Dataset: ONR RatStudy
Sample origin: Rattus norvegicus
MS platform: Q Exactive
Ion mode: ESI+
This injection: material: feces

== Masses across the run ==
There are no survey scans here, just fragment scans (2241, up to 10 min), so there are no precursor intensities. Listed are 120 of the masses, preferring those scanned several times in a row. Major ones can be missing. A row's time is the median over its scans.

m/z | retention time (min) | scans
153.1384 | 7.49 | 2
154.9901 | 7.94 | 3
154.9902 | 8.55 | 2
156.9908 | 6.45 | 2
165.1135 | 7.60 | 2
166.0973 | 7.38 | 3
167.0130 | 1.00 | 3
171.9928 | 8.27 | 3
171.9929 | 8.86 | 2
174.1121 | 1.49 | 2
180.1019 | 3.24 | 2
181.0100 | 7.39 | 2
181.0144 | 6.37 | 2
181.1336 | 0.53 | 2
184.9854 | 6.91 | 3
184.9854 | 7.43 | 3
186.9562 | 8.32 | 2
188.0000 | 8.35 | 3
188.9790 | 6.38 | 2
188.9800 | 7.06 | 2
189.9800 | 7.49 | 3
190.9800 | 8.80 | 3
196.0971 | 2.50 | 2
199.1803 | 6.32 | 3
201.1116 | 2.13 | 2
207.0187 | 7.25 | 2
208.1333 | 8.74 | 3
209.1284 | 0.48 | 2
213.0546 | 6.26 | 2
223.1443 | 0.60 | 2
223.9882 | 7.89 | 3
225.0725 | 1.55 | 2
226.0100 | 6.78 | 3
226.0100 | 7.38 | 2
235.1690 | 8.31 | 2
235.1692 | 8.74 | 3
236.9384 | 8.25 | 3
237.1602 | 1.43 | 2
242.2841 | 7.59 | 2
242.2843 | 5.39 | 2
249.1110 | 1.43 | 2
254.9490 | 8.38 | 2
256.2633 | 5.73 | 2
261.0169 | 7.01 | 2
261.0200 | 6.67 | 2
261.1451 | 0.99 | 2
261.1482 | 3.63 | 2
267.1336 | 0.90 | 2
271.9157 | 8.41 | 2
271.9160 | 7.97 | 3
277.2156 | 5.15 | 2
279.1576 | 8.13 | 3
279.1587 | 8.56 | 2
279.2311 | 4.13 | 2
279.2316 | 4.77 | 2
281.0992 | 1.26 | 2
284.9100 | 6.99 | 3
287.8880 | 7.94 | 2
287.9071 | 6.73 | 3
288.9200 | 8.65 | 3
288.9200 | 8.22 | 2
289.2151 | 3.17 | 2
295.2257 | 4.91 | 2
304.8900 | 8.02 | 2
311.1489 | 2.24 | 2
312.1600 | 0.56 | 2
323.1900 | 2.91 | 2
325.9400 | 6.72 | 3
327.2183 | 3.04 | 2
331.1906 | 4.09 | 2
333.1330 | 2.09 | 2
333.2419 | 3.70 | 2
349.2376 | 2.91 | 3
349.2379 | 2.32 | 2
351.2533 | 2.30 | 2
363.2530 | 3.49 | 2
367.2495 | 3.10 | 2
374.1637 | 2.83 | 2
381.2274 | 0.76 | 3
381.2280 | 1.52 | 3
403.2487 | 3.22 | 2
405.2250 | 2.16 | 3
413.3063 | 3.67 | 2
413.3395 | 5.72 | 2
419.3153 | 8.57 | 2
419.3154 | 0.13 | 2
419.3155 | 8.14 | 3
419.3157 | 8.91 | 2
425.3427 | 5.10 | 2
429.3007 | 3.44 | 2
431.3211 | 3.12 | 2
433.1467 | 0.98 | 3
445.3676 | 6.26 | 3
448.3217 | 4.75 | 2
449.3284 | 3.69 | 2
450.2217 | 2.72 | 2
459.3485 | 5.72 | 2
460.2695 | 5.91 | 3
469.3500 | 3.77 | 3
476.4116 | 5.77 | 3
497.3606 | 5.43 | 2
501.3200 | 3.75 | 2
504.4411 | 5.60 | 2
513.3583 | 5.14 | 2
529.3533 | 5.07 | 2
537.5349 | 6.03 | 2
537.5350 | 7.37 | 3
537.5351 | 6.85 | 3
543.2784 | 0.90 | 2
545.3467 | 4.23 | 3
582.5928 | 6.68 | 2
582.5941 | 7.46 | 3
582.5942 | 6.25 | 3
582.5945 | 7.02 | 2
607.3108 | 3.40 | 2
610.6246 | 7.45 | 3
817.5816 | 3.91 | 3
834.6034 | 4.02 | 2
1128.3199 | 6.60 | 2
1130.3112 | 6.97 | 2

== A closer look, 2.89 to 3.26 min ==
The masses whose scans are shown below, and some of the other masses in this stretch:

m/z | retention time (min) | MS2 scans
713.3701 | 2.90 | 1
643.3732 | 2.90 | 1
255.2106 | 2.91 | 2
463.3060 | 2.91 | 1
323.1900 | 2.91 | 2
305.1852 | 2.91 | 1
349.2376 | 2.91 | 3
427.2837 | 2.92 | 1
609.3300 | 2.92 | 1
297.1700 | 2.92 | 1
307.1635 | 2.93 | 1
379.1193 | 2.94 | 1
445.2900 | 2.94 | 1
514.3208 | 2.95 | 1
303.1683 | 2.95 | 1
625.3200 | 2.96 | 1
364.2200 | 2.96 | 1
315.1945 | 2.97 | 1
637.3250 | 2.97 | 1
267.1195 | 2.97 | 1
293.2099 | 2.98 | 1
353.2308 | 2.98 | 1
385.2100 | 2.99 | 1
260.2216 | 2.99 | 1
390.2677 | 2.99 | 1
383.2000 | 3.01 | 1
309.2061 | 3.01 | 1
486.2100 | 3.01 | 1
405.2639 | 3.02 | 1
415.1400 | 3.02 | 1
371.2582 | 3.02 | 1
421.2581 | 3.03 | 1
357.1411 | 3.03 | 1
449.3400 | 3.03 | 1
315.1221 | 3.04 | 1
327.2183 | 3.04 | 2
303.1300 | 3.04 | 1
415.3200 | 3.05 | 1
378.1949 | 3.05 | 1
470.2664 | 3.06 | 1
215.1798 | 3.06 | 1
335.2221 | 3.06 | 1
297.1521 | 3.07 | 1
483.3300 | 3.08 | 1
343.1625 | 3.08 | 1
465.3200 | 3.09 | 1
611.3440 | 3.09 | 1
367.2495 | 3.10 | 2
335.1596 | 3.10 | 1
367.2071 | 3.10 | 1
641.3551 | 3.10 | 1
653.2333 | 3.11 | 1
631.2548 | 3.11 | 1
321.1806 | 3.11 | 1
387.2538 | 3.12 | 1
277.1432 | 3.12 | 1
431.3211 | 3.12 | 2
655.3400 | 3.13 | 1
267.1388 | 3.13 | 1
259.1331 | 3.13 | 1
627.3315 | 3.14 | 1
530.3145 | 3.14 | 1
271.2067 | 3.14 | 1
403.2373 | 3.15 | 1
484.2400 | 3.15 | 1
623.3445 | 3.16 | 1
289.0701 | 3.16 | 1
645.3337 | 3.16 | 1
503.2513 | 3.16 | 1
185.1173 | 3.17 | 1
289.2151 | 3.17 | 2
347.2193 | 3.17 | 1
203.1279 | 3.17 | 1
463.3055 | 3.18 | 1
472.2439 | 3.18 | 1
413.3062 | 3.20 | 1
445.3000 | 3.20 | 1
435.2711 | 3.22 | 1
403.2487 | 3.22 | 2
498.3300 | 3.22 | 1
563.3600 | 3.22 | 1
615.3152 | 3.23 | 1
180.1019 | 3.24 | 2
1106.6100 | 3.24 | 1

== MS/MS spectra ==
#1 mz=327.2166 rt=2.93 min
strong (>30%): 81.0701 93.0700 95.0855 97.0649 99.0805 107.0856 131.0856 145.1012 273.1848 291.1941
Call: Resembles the [M+H-H2O]+ spectrum of FA 18:2;O3 (m/z 311.2217); the precursor differs by +O. That gives C18H31O5+. The formula is firmer than the structure.
Peaks: 81.0701 C6H9+; 93.0700 C7H9+; 95.0855 C7H11+; 97.0649 C6H9O+; 99.0805 C6H11O+; 107.0856 C8H11+; 131.0856 C10H11+; 145.1012 C11H13+; 273.1848 C18H25O2+ (loss of 3 H2O); 291.1941 C18H27O3+ (loss of 2 H2O)

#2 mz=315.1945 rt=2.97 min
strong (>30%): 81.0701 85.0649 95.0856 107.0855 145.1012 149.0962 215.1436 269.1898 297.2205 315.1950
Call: Composition C20H27O3+; not identified further. (p = 1.00).
Peaks: 81.0701 C6H9+; 85.0649 C5H9O+; 95.0856 C7H11+; 107.0855 C8H11+; 145.1012 C11H13+; 149.0962 C10H13O+; 215.1436 C15H19O+; 269.1898 C19H25O+ (loss of CH2O2); 315.1950 C20H27O3+ (precursor)
Chance of each structure: CC(C)c1ccc2c(c1)C(=O)CC1C(C)(C(=O)O)CCCC21C as [M+H]+, p=0.12; CC(C)(O)c1ccc2c(c1)C(O)CC1C(C)(C(=O)O)CCCC21C as [M+H-H2O]+, p=0.09; 12-Oxograndiflorenic acid, C=C1CC23CCC4C(C)(C(=O)O)CCCC4(C)C2=CC(=O)C1C3 as [M+H]+, p=0.05; CC(C)c1ccc2c(c1)C(OO)CC1C(C)(C(=O)O)CCCC21C as [M+H-H2O]+, p=0.04; none of these, p=0.70

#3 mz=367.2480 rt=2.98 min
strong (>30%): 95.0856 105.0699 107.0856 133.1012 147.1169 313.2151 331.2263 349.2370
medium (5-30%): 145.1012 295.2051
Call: Composition C21H35O5+; not identified further. (p = 1.00).
Peaks: 95.0856 C7H11+; 105.0699 C8H9+; 107.0856 C8H11+; 133.1012 C10H13+; 145.1012 C11H13+; 147.1169 C11H15+; 295.2051 C21H27O+; 313.2151 C21H29O2+ (loss of 3 H2O); 331.2263 C21H31O3+ (loss of 2 H2O); 349.2370 C21H33O4+ (loss of H2O)

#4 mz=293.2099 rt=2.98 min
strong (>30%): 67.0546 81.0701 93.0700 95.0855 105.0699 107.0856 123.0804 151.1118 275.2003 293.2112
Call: Composition C18H29O3+; not identified further. (p = 1.00).
Peaks: 67.0546 C5H7+; 81.0701 C6H9+; 93.0700 C7H9+; 95.0855 C7H11+; 105.0699 C8H9+; 107.0856 C8H11+; 123.0804 C8H11O+; 151.1118 C10H15O+; 275.2003 C18H27O2+ (loss of H2O); 293.2112 C18H29O3+ (precursor)

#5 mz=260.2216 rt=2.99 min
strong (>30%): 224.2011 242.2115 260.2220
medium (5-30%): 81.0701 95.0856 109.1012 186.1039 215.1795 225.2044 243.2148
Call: Likely formula C14H29NO3 ([M+H]+, ion C14H30NO3+). (p = 0.96). Likely class: Fatty Acyls.
Peaks: 81.0701 C6H9+; 95.0856 C7H11+; 109.1012 C8H13+; 224.2011 C14H26NO+ (loss of 2 H2O); 242.2115 C14H28NO2+ (loss of H2O); 260.2220 C14H30NO3+ (precursor)

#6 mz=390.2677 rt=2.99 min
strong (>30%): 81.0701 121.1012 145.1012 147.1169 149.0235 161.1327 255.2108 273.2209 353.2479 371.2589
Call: Formula candidates: C20H40NO4S+, score 0.23. Fragments with one fitting formula: 161.1327 C12H17+, 147.1169 C11H15+, 145.1012 C11H13+, 81.0701 C6H9+.

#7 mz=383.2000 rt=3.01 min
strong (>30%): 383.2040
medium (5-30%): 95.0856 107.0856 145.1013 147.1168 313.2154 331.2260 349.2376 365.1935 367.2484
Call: Fragments with one fitting formula: 147.1168 C11H15+, 145.1013 C11H13+, 107.0856 C8H11+, 95.0856 C7H11+.

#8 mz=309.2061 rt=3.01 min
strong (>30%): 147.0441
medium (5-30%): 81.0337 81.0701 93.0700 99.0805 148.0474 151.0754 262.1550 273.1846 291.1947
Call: Composition C18H29O4+; not identified further. (p = 1.00).
Peaks: 81.0337 C5H5O+; 81.0701 C6H9+; 93.0700 C7H9+; 99.0805 C6H11O+; 147.0441 C9H7O2+; 151.0754 C9H11O2+; 273.1846 C18H25O2+ (loss of 2 H2O); 291.1947 C18H27O3+ (loss of H2O)

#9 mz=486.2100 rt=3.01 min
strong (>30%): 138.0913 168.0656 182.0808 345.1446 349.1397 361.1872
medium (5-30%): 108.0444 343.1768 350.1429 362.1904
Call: Unknown.

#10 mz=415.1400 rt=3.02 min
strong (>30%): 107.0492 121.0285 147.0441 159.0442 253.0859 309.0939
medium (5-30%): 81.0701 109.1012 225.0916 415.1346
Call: Best ion formula, uncertain: C22H23O8+. A better scan would help confirm this. (p = 0.87).
Peaks: 81.0701 C6H9+; 107.0492 C7H7O+; 109.1012 C8H13+; 121.0285 C7H5O2+; 147.0441 C9H7O2+; 159.0442 C10H7O2+; 225.0916 C15H13O2+; 253.0859 C16H13O3+; 415.1346 C22H23O8+ (precursor)
Chance of each structure: COc1cc(C=C(C=O)C(C=O)=Cc2cc(OC)c(O)c(OC)c2)cc(OC)c1O as [M+H]+, p=0.15; C=C(C(=O)c1cc(OC)c(O)c(OC)c1)C(CO)C(=O)c1cc(OC)c(O)c(OC)c1 as [M+H-H2O]+, p=0.06; COc1cc(C2OC(=O)C3C(c4cc(OC)c(O)c(OC)c4)OCC23)cc(OC)c1O as [M+H-H2O]+ (in silico), p=0.03; none of these, p=0.76

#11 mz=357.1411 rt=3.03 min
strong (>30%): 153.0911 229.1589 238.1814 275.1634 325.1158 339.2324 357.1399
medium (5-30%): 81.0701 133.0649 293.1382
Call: Likely formula C17H22N2O5 ([M+Na]+, ion C17H22N2NaO5+). This ion alone may not settle the call. (p = 0.80).
Peaks: 81.0701 C6H9+; 133.0649 C9H9O+; 153.0911 C9H13O2+; 229.1589 C16H21O+; 293.1382 C16H21O5+ (loss of CHN2Na); 325.1158 C16H18N2NaO4+ (loss of CH4O); 357.1399 C17H22N2NaO5+ (precursor)

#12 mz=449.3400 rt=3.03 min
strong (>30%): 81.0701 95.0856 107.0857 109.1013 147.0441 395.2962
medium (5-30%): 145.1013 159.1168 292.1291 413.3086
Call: Formula candidates: C31H45O2+, score 0.55. Assuming C31H45O2+: assigned ions: 395.2962 C27H39O2+, 159.1168 C12H15+, 147.0441 C9H7O2+, 145.1013 C11H13+, 109.1013 C8H13+, 107.0857 C8H11+, 95.0856 C7H11+, 81.0701 C6H9+.

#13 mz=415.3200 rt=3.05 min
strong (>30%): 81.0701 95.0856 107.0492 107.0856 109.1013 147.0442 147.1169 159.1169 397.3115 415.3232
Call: Composition C27H43O3+; not identified further. (p = 1.00). Likely class: Steroids and steroid derivatives.
Peaks: 81.0701 C6H9+; 95.0856 C7H11+; 107.0492 C7H7O+; 107.0856 C8H11+; 109.1013 C8H13+; 147.0442 C9H7O2+; 147.1169 C11H15+; 159.1169 C12H15+; 397.3115 C27H41O2+ (loss of H2O); 415.3232 C27H43O3+ (precursor)

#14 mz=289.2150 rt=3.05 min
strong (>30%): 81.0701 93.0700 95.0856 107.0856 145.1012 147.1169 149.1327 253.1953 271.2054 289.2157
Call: Composition C19H29O2+; not identified further. (p = 1.00).
Peaks: 81.0701 C6H9+; 93.0700 C7H9+; 95.0856 C7H11+; 107.0856 C8H11+; 145.1012 C11H13+; 147.1169 C11H15+; 149.1327 C11H17+; 253.1953 C19H25+ (loss of 2 H2O); 271.2054 C19H27O+ (loss of H2O); 289.2157 C19H29O2+ (precursor)

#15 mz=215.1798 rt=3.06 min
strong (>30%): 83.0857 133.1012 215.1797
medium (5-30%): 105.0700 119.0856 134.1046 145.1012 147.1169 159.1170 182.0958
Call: Composition C16H23+; not identified further. (p = 1.00).
Peaks: 83.0857 C6H11+; 105.0700 C8H9+; 119.0856 C9H11+ (loss of C7H12); 133.1012 C10H13+ (loss of C6H10); 145.1012 C11H13+ (loss of C5H10); 147.1169 C11H15+ (loss of C5H8); 159.1170 C12H15+ (loss of C4H8); 215.1797 C16H23+ (precursor)

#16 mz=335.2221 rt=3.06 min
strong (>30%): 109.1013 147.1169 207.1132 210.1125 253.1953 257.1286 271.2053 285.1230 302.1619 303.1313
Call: Likely formula C20H30O4 ([M+H]+, ion C20H31O4+). (p = 0.74).
Peaks: 109.1013 C8H13+; 147.1169 C11H15+; 253.1953 C19H25+; 271.2053 C19H27O+ (loss of CH2O2 + H2O)

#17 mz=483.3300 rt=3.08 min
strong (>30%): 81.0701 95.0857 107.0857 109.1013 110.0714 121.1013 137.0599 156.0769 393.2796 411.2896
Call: Fragments with one fitting formula: 109.1013 C8H13+, 107.0857 C8H11+, 95.0857 C7H11+, 81.0701 C6H9+.

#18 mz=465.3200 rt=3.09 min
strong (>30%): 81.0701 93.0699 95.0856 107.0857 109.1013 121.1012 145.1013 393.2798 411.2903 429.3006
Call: Mass differences fit 2 H2O to 429.3006, 3 H2O to 411.2903. Fragments with one fitting formula: 145.1013 C11H13+, 109.1013 C8H13+, 107.0857 C8H11+, 95.0856 C7H11+, 93.0699 C7H9+, 81.0701 C6H9+.

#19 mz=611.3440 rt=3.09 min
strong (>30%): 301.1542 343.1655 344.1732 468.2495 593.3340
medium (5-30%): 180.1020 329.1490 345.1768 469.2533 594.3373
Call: Likely formula C33H46N4O7 ([M+H]+, ion C33H47N4O7+). (p = 0.97). Likely class: Tetrapyrroles and derivatives.
Peaks: 180.1020 C10H14NO2+; 301.1542 C17H21N2O3+; 329.1490 C18H21N2O4+; 343.1655 C19H23N2O4+; 344.1732 C19H24N2O4+•; 468.2495 C26H34N3O5+; 593.3340 C33H45N4O6+ (loss of H2O)

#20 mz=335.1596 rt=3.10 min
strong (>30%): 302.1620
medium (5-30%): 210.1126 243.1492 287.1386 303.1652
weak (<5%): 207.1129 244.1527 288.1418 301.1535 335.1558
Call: Comes out with scan 11, and together they fit one molecule, C17H22N2O5, as [M+Na]+ there and [M+H]+ here. The ion is then C17H23N2O5+.

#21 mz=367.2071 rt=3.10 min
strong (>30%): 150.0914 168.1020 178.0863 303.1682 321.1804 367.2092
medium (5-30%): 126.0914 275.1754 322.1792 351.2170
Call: Best ion formula, uncertain: C18H32NaO6+. A better scan would help confirm this. Some main peaks are unassigned, so the spectrum may be mixed.

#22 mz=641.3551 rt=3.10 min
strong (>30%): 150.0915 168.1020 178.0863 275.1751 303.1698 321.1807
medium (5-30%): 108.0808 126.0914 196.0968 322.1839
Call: Best ion formula, uncertain: C34H49N4O8+. This ion alone may not settle the call. (p = 0.71).
Peaks: 108.0808 C7H10N+; 126.0914 C7H12NO+; 150.0915 C9H12NO+; 168.1020 C9H14NO2+; 178.0863 C10H12NO2+; 196.0968 C10H14NO3+; 275.1751 C16H23N2O2+; 303.1698 C17H23N2O3+; 321.1807 C17H25N2O4+

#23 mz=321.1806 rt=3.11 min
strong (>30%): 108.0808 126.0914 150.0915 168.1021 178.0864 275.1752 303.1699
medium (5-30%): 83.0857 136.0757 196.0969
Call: Composition C17H25N2O4+; not identified further. (p = 1.00).
Peaks: 83.0857 C6H11+; 108.0808 C7H10N+; 126.0914 C7H12NO+; 136.0757 C8H10NO+; 150.0915 C9H12NO+; 168.1021 C9H14NO2+; 178.0864 C10H12NO2+; 196.0969 C10H14NO3+; 275.1752 C16H23N2O2+ (loss of CH2O2); 303.1699 C17H23N2O3+ (loss of H2O)

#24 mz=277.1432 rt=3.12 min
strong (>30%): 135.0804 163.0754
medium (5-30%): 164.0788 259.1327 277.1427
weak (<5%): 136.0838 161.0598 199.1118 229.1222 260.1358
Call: Composition C16H21O4+; not identified further. (p = 0.99).
Peaks: 135.0804 C9H11O+; 161.0598 C10H9O2+; 163.0754 C10H11O2+; 259.1327 C16H19O3+ (loss of H2O); 277.1427 C16H21O4+ (precursor)

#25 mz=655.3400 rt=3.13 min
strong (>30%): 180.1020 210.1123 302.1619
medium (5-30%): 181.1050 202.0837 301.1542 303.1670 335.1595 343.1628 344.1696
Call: No confident match or formula.

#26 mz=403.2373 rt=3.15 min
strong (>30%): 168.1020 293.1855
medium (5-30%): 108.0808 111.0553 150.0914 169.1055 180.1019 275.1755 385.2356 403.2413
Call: Fragments with one fitting formula: 111.0553 C5H7N2O+, 108.0808 C7H10N+.

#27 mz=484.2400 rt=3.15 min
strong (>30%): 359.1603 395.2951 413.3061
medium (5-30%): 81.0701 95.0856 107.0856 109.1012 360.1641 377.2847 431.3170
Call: Fragments with one fitting formula: 109.1012 C8H13+, 107.0856 C8H11+, 95.0856 C7H11+, 81.0701 C6H9+.

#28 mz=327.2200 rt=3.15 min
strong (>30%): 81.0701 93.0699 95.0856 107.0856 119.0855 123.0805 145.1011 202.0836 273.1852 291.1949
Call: Fragments with one fitting formula: 119.0855 C9H11+, 107.0856 C8H11+, 95.0856 C7H11+, 93.0699 C7H9+, 81.0701 C6H9+.

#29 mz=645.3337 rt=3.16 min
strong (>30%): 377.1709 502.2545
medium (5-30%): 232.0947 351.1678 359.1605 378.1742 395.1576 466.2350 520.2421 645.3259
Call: No confident match or formula.

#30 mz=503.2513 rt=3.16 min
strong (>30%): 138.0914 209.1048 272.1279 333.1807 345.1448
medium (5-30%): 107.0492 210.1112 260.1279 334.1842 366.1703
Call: Formula candidates: C23H40N2O8P+, score 0.26.

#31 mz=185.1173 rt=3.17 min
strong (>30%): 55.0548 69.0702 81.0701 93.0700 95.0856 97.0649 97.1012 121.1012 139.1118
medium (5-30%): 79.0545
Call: Likely formula C10H16O3 ([M+H]+, ion C10H17O3+). (p = 0.80).
Peaks: 55.0548 C4H7+; 69.0702 C5H9+; 79.0545 C6H7+; 81.0701 C6H9+; 93.0700 C7H9+ (loss of C3H8O3); 95.0856 C7H11+ (loss of C3H6O3); 97.0649 C6H9O+ (loss of C4H8O2); 97.1012 C7H13+ (loss of C3H4O3); 139.1118 C9H15O+ (loss of CH2O2)
Chance of each structure: Sebacic acid, O=C(O)CCCCCCCCC(=O)O as [M+H-H2O]+, p=0.18; oxacycloundecane-2,11-dione, O=C1CCCCCCCCC(=O)O1 as [M+H]+, p=0.03; none of these, p=0.79

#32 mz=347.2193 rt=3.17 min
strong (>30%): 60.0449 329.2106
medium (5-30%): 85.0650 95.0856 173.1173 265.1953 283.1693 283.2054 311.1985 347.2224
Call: Likely formula C21H30O4 ([M+H]+, ion C21H31O4+).

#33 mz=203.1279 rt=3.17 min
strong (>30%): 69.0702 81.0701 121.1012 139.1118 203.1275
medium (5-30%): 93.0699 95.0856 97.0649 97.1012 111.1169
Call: Level 2: Sebacic acid | C10H18O4 | [M+H]+ | O=C(O)CCCCCCCCC(=O)O. Compound class: Lipids and lipid-like molecules > Fatty Acyls.
Peaks: 69.0702 C5H9+; 81.0701 C6H9+; 93.0699 C7H9+; 95.0856 C7H11+; 97.0649 C6H9O+; 97.1012 C7H13+; 111.1169 C8H15+ (loss of C2H4O4); 139.1118 C9H15O+ (loss of CH2O2 + H2O); 203.1275 C10H19O4+ (precursor)

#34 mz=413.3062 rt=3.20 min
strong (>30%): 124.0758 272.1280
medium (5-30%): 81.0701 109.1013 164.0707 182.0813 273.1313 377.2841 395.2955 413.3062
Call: Best ion formula, uncertain: C27H41O3+. A better scan would help confirm this. Some main peaks are unassigned, so the spectrum may be mixed.

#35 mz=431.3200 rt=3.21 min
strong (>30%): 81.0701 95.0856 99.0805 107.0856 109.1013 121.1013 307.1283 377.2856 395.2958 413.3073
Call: Formula candidates: C24H47O4S+, score 0.14. Fragments with one fitting formula: 109.1013 C8H13+, 107.0856 C8H11+, 95.0856 C7H11+, 81.0701 C6H9+.

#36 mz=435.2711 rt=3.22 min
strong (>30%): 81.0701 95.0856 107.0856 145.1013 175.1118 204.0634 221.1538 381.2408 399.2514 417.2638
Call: Best ion formula, uncertain: C25H39O6+. This ion alone may not settle the call. (p = 0.81).
Peaks: 81.0701 C6H9+; 95.0856 C7H11+; 107.0856 C8H11+; 145.1013 C11H13+; 175.1118 C12H15O+; 221.1538 C14H21O2+; 381.2408 C25H33O3+ (loss of 3 H2O); 399.2514 C25H35O4+ (loss of 2 H2O); 417.2638 C25H37O5+ (loss of H2O)

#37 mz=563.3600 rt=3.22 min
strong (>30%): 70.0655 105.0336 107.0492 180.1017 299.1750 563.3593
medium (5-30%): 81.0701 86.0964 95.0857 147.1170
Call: Fragments with one fitting formula: 147.1170 C11H15+, 95.0857 C7H11+, 86.0964 C5H12N+, 81.0701 C6H9+, 70.0655 C4H8N+. Often a marker: 86.0964 (leucine or isoleucine immonium), 70.0655 (proline immonium); isomers are possible.

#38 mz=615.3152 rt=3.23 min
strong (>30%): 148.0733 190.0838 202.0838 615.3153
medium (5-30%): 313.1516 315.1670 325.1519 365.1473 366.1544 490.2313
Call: Tentatively Urobilinogen, CCC1=C(C)C(Cc2[nH]c(Cc3[nH]c(CC4NC(=O)C(C)=C4CC)c(C)c3CCC(=O)O)c(CCC(=O)O)c2C)NC1=O (C33H44N4O6, [M+Na]+). (p = 0.64). Likely class: Tetrapyrroles and derivatives.
Peaks: 148.0733 C7H11NNaO+; 190.0838 C9H13NNaO2+; 202.0838 C10H13NNaO2+; 615.3153 C33H44N4NaO6+ (precursor)
Chance of each structure for C33H44N4O6 [M+Na]+: Urobilinogen, CCC1=C(C)C(Cc2[nH]c(Cc3[nH]c(CC4NC(=O)C(C)=C4CC)c(C)c3CCC(=O)O)c(CCC(=O)O)c2C)NC1=O, p=0.64; CCC1=C(C)C(Cc2[nH]c(Cc3[nH]c(CC4NC(=O)C(CC)=C4C)c(C)c3CCC(=O)O)c(CCC(=O)O)c2C)NC1=O, p=0.04; none of these, p=0.32

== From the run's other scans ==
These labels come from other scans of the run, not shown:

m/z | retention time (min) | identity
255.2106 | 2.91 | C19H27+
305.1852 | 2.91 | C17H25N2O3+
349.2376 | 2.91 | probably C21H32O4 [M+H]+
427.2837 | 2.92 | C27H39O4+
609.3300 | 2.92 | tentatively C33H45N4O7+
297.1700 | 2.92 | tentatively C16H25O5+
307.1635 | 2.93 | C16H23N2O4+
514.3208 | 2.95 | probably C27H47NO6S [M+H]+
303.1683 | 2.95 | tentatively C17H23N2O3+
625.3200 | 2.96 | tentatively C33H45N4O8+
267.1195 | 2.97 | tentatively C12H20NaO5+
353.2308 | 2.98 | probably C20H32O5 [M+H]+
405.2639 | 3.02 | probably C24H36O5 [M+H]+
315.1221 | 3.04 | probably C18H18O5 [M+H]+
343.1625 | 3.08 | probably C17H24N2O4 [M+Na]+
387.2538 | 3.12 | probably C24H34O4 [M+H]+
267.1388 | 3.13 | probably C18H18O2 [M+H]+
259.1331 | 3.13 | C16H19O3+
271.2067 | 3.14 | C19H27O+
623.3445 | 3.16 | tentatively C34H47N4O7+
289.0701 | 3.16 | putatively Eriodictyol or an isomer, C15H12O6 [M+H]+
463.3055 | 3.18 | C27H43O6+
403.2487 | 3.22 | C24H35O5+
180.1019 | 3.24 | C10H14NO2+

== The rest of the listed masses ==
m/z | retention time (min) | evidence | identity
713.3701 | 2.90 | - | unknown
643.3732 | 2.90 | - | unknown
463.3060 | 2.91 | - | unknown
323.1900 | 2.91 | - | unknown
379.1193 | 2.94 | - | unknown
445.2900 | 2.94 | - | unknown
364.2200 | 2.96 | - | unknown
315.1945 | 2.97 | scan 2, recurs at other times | C20H27O3+ (perhaps background, or a peak's tail)
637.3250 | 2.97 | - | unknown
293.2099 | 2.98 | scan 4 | C18H29O3+
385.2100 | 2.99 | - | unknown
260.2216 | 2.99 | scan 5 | probably C14H29NO3 [M+H]+
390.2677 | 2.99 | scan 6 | unknown
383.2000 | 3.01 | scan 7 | unknown
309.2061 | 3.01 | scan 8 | C18H29O4+
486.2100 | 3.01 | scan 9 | unknown
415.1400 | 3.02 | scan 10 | tentatively C22H23O8+
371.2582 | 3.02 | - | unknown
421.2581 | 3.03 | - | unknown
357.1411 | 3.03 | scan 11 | probably C17H22N2O5 [M+Na]+
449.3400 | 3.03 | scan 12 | unknown
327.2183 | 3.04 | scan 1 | C18H31O5+
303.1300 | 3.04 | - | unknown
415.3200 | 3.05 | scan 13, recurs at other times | C27H43O3+ (perhaps background, or a peak's tail)
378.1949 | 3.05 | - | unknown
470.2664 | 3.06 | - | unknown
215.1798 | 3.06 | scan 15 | C16H23+
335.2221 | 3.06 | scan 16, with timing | probably [M+H-H2O]+ of the molecule that gives 353.2308 (C20H32O5)
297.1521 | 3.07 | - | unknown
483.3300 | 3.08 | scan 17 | unknown
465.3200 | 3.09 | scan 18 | unknown
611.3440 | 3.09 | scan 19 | probably C33H46N4O7 [M+H]+
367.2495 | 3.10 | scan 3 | C21H35O5+
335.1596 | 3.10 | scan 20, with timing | probably [M+H]+ of the molecule that gives 357.1411 (C17H22N2O5)
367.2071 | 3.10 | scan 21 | tentatively C18H32NaO6+ (the spectrum may be mixed)
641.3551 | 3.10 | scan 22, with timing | probably [2M+H]+ of the molecule that gives 343.1625 (C17H24N2O4)
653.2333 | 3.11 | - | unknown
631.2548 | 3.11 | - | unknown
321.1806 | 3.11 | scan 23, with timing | probably [M+H]+ of the molecule that gives 343.1625 (C17H24N2O4)
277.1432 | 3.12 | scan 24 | C16H21O4+
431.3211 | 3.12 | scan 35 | unknown
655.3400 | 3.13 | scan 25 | unknown
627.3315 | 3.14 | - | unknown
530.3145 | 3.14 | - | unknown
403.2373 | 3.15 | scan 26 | unknown
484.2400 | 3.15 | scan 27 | unknown
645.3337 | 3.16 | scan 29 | unknown
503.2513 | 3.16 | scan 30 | unknown
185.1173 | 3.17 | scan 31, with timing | probably [M+H-H2O]+ of the molecule that gives 203.1279 (putatively Sebacic acid)
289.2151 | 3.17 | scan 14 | C19H29O2+
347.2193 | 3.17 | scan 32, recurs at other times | probably C21H30O4 [M+H]+ (perhaps background, or a peak's tail)
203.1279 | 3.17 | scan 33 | putatively Sebacic acid, C10H18O4 [M+H]+
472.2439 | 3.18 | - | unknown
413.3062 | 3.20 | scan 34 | tentatively C27H41O3+ (the spectrum may be mixed)
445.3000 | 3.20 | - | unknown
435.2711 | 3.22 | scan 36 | tentatively C25H39O6+
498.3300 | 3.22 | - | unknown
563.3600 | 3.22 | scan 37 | unknown
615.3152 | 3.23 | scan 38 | tentatively Urobilinogen, C33H44N4O6 [M+Na]+
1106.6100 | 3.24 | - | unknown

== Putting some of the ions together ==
- At 2.98 min, 2 masses probably come from one molecule, C20H32O5: 353.2308 [M+H]+ and 335.2221 [M+H-H2O]+.
- At 3.03 min, 2 masses probably come from one molecule, C17H22N2O5: 357.1411 [M+Na]+ and 335.1596 [M+H]+.
- At 3.08 min, 3 masses probably come from one molecule, C17H24N2O4: 343.1625 [M+Na]+, 321.1806 [M+H]+ and 641.3551 [2M+H]+.
- At 3.17 min, 2 masses probably come from one molecule, putatively Sebacic acid (C10H18O4): 203.1279 [M+H]+ and 185.1173 [M+H-H2O]+.